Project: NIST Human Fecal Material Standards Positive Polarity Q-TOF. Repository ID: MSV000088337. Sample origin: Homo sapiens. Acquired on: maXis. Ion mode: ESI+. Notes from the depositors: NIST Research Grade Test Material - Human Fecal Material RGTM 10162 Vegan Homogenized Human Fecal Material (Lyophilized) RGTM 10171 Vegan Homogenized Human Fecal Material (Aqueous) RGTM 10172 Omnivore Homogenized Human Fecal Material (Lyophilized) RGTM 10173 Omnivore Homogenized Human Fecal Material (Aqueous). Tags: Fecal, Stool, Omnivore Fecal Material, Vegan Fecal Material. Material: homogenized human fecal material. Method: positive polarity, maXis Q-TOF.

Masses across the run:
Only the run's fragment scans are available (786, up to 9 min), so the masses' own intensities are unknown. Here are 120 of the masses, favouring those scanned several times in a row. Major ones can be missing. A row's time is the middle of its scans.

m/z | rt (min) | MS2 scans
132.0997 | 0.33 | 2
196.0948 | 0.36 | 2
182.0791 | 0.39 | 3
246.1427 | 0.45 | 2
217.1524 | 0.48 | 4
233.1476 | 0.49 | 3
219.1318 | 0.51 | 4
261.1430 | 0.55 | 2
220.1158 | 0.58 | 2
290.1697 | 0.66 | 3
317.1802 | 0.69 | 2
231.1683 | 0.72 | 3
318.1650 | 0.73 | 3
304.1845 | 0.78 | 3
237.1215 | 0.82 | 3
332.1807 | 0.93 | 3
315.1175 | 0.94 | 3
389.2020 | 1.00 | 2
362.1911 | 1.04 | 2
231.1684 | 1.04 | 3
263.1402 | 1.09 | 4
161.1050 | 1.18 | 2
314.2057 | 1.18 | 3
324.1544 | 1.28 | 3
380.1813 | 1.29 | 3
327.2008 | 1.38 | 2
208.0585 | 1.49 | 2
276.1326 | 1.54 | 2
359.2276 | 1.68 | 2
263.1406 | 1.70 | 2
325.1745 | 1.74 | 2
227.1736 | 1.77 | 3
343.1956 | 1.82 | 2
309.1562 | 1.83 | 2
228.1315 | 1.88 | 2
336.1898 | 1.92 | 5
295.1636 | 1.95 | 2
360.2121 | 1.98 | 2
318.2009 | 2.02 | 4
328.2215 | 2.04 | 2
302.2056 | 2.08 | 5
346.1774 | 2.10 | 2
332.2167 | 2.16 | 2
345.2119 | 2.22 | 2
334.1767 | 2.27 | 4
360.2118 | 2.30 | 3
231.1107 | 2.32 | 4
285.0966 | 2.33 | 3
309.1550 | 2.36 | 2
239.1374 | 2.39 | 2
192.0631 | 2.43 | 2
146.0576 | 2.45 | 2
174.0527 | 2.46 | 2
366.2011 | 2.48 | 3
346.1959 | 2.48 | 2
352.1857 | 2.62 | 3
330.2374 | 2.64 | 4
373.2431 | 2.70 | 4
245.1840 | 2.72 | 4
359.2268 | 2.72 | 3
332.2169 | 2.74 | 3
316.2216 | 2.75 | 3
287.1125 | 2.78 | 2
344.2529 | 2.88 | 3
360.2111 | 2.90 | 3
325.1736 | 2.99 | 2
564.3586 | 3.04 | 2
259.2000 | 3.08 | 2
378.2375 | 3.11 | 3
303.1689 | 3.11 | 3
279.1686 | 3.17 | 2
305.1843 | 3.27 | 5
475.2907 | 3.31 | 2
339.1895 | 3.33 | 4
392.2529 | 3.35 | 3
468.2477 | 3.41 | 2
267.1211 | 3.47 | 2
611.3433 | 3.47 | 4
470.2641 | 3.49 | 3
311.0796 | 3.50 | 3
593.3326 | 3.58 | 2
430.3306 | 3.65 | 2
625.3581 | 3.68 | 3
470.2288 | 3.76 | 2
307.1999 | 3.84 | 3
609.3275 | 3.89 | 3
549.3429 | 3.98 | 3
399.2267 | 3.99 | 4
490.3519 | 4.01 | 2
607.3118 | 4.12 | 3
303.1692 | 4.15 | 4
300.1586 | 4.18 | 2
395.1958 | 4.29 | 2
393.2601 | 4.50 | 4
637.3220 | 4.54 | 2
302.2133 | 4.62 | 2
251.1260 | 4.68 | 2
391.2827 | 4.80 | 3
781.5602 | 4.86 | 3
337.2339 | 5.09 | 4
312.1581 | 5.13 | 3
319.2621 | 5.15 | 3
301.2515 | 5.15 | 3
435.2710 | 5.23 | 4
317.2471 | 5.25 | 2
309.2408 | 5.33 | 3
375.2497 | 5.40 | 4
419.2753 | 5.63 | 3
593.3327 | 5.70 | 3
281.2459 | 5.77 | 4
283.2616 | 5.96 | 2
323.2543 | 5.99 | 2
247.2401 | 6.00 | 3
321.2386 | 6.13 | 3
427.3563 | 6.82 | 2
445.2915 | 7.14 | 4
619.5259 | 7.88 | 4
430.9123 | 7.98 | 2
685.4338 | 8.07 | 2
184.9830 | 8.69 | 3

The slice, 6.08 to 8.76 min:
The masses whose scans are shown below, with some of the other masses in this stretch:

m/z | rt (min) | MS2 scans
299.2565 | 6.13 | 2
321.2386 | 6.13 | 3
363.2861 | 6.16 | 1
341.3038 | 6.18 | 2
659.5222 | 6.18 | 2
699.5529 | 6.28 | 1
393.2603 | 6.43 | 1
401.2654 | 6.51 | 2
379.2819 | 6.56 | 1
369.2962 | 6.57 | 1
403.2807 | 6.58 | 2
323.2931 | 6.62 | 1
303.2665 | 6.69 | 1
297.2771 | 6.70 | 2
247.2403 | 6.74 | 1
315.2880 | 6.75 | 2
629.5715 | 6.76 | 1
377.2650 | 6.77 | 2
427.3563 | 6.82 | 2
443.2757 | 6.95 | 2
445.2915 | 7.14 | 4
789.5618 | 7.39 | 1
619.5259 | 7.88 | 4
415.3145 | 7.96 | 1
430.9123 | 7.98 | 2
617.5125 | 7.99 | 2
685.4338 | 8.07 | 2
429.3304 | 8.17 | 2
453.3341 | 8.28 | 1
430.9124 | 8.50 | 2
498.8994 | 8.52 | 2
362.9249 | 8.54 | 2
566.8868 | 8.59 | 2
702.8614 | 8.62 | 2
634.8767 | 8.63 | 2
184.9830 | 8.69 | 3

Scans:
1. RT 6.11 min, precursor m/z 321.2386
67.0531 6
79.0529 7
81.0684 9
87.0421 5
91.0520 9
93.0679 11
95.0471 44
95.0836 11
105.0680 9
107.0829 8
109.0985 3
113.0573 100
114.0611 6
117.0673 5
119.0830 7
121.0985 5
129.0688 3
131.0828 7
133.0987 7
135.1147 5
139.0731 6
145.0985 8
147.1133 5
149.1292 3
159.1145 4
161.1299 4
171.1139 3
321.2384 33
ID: Tentatively 10-Oxooctadecanoic acid, CCCCCCCCC(=O)CCCCCCCCC(=O)O (C18H34O3, [M+Na]+). Class: Fatty Acyls. Another ion of the same compound would help confirm this.
Assigned peaks:
  321.2384: precursor
  161.1299: C12H17+
  145.0985: C11H13+
  139.0731: C8H11O2+
  135.1147: C10H15+
  133.0987: C10H13+
  113.0573: C6H9O2+
  105.0680: C8H9+
  95.0836: C7H11+
  95.0471: C6H7O+
  93.0679: C7H9+
  87.0421: C4H7O2+
  81.0684: C6H9+
  79.0529: C6H7+
  67.0531: C5H7+

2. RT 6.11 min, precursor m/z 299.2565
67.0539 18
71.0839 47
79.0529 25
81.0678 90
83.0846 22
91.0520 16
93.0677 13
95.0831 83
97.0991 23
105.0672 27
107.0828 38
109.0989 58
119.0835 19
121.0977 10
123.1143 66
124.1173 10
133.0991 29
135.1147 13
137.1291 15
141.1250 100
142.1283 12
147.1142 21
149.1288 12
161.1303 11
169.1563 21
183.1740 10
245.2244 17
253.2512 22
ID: Appears at about the same time as scan 1, and together they fit one molecule, C18H34O3, as [M+Na]+ there and [M+H]+ here. Tentatively 10-Oxooctadecanoic acid, CCCCCCCCC(=O)CCCCCCCCC(=O)O (C18H34O3, [M+H]+). Class: Fatty Acyls.
Ranked candidates for C18H34O3 [M+H]+:
  65% 10-Oxooctadecanoic acid, CCCCCCCCC(=O)CCCCCCCCC(=O)O
  35% not listed
Assigned peaks:
  253.2512: C17H33O+ loss of CH2O2
  245.2244: C18H29+ loss of 3 H2O
  169.1563: C11H21O+
  161.1303: C12H17+
  147.1142: C11H15+
  141.1250: C9H17O+
  135.1147: C10H15+
  133.0991: C10H13+
  123.1143: C9H15+
  119.0835: C9H11+
  109.0989: C8H13+
  97.0991: C7H13+
  93.0677: C7H9+
  83.0846: C6H11+
  81.0678: C6H9+
  79.0529: C6H7+
  71.0839: C5H11+
  67.0539: C5H7+

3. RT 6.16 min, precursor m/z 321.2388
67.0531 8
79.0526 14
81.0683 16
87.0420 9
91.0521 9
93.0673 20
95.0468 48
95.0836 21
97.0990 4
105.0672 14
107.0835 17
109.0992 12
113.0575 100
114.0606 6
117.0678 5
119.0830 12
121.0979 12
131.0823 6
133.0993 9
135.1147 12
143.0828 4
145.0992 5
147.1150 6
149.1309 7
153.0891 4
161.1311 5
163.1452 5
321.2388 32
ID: Tentatively 10-Oxooctadecanoic acid, CCCCCCCCC(=O)CCCCCCCCC(=O)O (C18H34O3, [M+Na]+). Class: Fatty Acyls. Another ion of the same compound would help confirm this.
Assigned peaks:
  321.2388: precursor
  163.1452: C12H19+
  161.1311: C12H17+
  149.1309: C11H17+
  147.1150: C11H15+
  145.0992: C11H13+
  135.1147: C10H15+
  133.0993: C10H13+
  119.0830: C9H11+
  117.0678: C9H9+
  113.0575: C6H9O2+
  109.0992: C8H13+
  107.0835: C8H11+
  95.0836: C7H11+
  91.0521: C7H7+
  87.0420: C4H7O2+
  81.0683: C6H9+
  79.0526: C6H7+
  67.0531: C5H7+

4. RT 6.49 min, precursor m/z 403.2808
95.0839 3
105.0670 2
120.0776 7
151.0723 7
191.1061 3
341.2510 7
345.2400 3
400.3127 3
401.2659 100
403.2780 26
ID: Tentative composition C23H40NaO4+. This scan alone may not settle the call.

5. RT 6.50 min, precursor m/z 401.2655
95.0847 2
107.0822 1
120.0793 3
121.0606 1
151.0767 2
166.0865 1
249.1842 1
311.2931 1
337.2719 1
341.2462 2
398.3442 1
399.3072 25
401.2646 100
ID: Small ions: 95.0847 C7H11+. Formula: undetermined. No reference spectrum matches.

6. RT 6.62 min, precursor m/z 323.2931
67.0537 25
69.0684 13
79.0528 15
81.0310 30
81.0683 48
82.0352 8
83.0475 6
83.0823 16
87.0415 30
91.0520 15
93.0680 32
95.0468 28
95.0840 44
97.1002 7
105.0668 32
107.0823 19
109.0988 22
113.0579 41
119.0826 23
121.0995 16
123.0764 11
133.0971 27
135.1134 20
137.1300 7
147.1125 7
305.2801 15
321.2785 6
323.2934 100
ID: Losses from the precursor: H2O to 305.2801. Ranked ion formulas (unconfirmed): C21H39O2+ 0.81. If right, neutral C21H38O2, [M+H]+. Under C21H39O2+: fragments: 305.2801 C21H37O+, 137.1300 C10H17+, 121.0995 C9H13+, 113.0579 C6H9O2+, 97.1002 C7H13+, 95.0840 C7H11+, 93.0680 C7H9+, 83.0475 C5H7O+, 81.0683 C6H9+, 79.0528 C6H7+, 69.0684 C5H9+, 67.0537 C5H7+. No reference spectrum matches.

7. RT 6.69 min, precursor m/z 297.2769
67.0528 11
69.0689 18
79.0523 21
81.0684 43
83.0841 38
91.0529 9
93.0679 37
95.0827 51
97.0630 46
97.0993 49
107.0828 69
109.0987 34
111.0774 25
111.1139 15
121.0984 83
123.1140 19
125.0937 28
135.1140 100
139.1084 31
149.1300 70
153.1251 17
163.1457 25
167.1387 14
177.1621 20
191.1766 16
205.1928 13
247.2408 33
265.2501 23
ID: The ion is C19H37O2+. Much of the strong signal is not assigned to this ion.

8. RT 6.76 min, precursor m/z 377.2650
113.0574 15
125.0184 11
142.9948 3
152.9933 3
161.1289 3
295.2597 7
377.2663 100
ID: Small ions: 142.9948 C5H3O5+. Ranked ion formulas (unconfirmed): C21H38NaO4+ 0.12. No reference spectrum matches.

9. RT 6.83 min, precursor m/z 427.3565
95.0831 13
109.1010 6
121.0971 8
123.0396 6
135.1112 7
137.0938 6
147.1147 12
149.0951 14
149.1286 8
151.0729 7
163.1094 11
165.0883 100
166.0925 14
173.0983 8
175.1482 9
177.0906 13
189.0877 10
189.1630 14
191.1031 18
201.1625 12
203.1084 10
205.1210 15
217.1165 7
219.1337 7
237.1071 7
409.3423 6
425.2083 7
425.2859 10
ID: Likely formula C29H46O2 ([M+H]+, ion C29H47O2+). Class: Prenol lipids.
Assigned peaks:
  409.3423: C29H45O+ loss of H2O
  205.1210: C13H17O2+
  201.1625: C15H21+
  191.1031: C12H15O2+
  189.0877: C12H13O2+
  165.0883: C10H13O2+
  163.1094: C11H15O+
  151.0729: C9H11O2+
  149.0951: C10H13O+
  147.1147: C11H15+
  137.0938: C9H13O+
  109.1010: C8H13+

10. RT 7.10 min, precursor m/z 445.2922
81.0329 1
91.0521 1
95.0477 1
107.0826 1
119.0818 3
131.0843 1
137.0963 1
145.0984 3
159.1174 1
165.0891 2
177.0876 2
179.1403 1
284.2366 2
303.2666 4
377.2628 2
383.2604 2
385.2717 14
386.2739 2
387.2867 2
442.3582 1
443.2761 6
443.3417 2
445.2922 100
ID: Tentative composition C27H41O5+.
Ranked candidates for C27H40O5 [M+H]+:
  29% COC(=O)CCC(C)C1CCC2C3C(=O)C=C4CC(OC(C)=O)CCC4(C)C3CCC12C
  10% COC(=O)CCCC(C)C1CCC2C3C(=O)C=C4CC(OC(C)=O)CCC4C3CCC12C
  9% COC(=O)C(=O)CC(C)C1CCC2C3CC=C4CC(OC(C)=O)CCC4(C)C3CCC12C
  52% not listed
Assigned peaks:
  445.2922: precursor
  387.2867: C25H39O3+ loss of C2H2O2
  385.2717: C25H37O3+ loss of C2H4O2
  377.2628: C23H37O4+ loss of C4H4O
  303.2666: C21H35O+
  179.1403: C12H19O+
  165.0891: C10H13O2+
  145.0984: C11H13+
  131.0843: C10H11+
  95.0477: C6H7O+
  91.0521: C7H7+
  81.0329: C5H5O+

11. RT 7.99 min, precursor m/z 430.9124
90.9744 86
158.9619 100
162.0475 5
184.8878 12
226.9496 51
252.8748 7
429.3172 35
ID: Likely salt cluster ion.

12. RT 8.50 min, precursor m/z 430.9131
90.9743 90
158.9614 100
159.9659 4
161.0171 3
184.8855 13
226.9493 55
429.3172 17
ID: Likely salt cluster ion.

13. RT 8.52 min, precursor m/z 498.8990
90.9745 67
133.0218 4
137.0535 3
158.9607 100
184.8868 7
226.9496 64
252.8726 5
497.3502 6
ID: Likely salt cluster ion.

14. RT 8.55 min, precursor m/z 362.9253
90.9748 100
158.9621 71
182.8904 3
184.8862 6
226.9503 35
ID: Likely salt cluster ion.

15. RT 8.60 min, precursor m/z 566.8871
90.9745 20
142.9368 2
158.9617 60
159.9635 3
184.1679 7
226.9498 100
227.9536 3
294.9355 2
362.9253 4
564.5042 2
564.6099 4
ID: Likely salt cluster ion.

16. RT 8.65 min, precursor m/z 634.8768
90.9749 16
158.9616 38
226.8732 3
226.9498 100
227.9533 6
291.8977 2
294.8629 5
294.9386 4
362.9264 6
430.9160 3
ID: Likely salt cluster ion.

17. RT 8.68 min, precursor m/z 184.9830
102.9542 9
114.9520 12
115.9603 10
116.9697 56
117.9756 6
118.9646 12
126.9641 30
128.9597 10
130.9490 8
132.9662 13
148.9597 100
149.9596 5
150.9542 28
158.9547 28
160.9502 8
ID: Likely inorganic or metal-containing ion.

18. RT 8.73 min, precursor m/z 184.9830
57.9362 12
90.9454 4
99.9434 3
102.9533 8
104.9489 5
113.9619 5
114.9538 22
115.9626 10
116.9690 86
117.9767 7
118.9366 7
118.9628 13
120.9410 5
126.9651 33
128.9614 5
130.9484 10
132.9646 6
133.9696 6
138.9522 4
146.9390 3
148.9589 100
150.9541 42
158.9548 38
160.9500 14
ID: Likely inorganic or metal-containing ion.

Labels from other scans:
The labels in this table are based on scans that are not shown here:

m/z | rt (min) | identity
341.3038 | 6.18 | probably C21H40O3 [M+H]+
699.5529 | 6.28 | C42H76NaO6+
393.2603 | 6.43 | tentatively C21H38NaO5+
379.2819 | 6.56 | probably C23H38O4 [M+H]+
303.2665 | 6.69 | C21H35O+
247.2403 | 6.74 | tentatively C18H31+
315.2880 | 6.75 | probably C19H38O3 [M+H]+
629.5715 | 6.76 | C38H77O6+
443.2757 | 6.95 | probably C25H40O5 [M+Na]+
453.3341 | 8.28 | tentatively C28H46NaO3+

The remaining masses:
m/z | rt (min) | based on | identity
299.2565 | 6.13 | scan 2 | tentatively 10-Oxooctadecanoic acid, C18H34O3 [M+H]+
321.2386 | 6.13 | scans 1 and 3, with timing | probably [M+Na]+ of the molecule that gives 299.2565 (tentatively 10-Oxooctadecanoic acid)
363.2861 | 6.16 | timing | probably [M+Na]+ of the molecule that gives 341.3038 (C21H40O3)
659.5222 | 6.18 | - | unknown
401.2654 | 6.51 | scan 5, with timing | probably [M+Na]+ of the molecule that gives 379.2819 (C23H38O4)
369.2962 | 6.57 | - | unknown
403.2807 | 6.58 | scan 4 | tentatively C23H40NaO4+
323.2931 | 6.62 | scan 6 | unknown
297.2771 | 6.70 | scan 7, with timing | probably [M+H-H2O]+ of the molecule that gives 315.2880 (C19H38O3)
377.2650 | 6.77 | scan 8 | unknown
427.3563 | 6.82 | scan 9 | probably C29H46O2 [M+H]+
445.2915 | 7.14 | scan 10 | tentatively C27H41O5+
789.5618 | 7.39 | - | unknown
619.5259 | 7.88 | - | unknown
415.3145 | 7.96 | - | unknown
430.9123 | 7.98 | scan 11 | probably a salt cluster ion
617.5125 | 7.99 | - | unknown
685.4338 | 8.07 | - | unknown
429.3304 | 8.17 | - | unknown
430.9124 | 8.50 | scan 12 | probably a salt cluster ion
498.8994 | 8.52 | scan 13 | probably a salt cluster ion
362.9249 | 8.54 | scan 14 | probably a salt cluster ion
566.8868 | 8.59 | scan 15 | probably a salt cluster ion
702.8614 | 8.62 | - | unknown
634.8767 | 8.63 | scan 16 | probably a salt cluster ion
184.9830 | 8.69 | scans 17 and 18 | probably an inorganic or metal-containing ion

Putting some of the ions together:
- At 6.13 min, 2 masses probably come from one molecule, tentatively 10-Oxooctadecanoic acid (C18H34O3): 299.2565 [M+H]+ and 321.2386 [M+Na]+.
- At 6.18 min, 2 masses probably come from one molecule, C21H40O3: 341.3038 [M+H]+ and 363.2861 [M+Na]+.
- At 6.56 min, 2 masses probably come from one molecule, C23H38O4: 379.2819 [M+H]+ and 401.2654 [M+Na]+.
- At 6.75 min, 2 masses probably come from one molecule, C19H38O3: 315.2880 [M+H]+ and 297.2771 [M+H-H2O]+.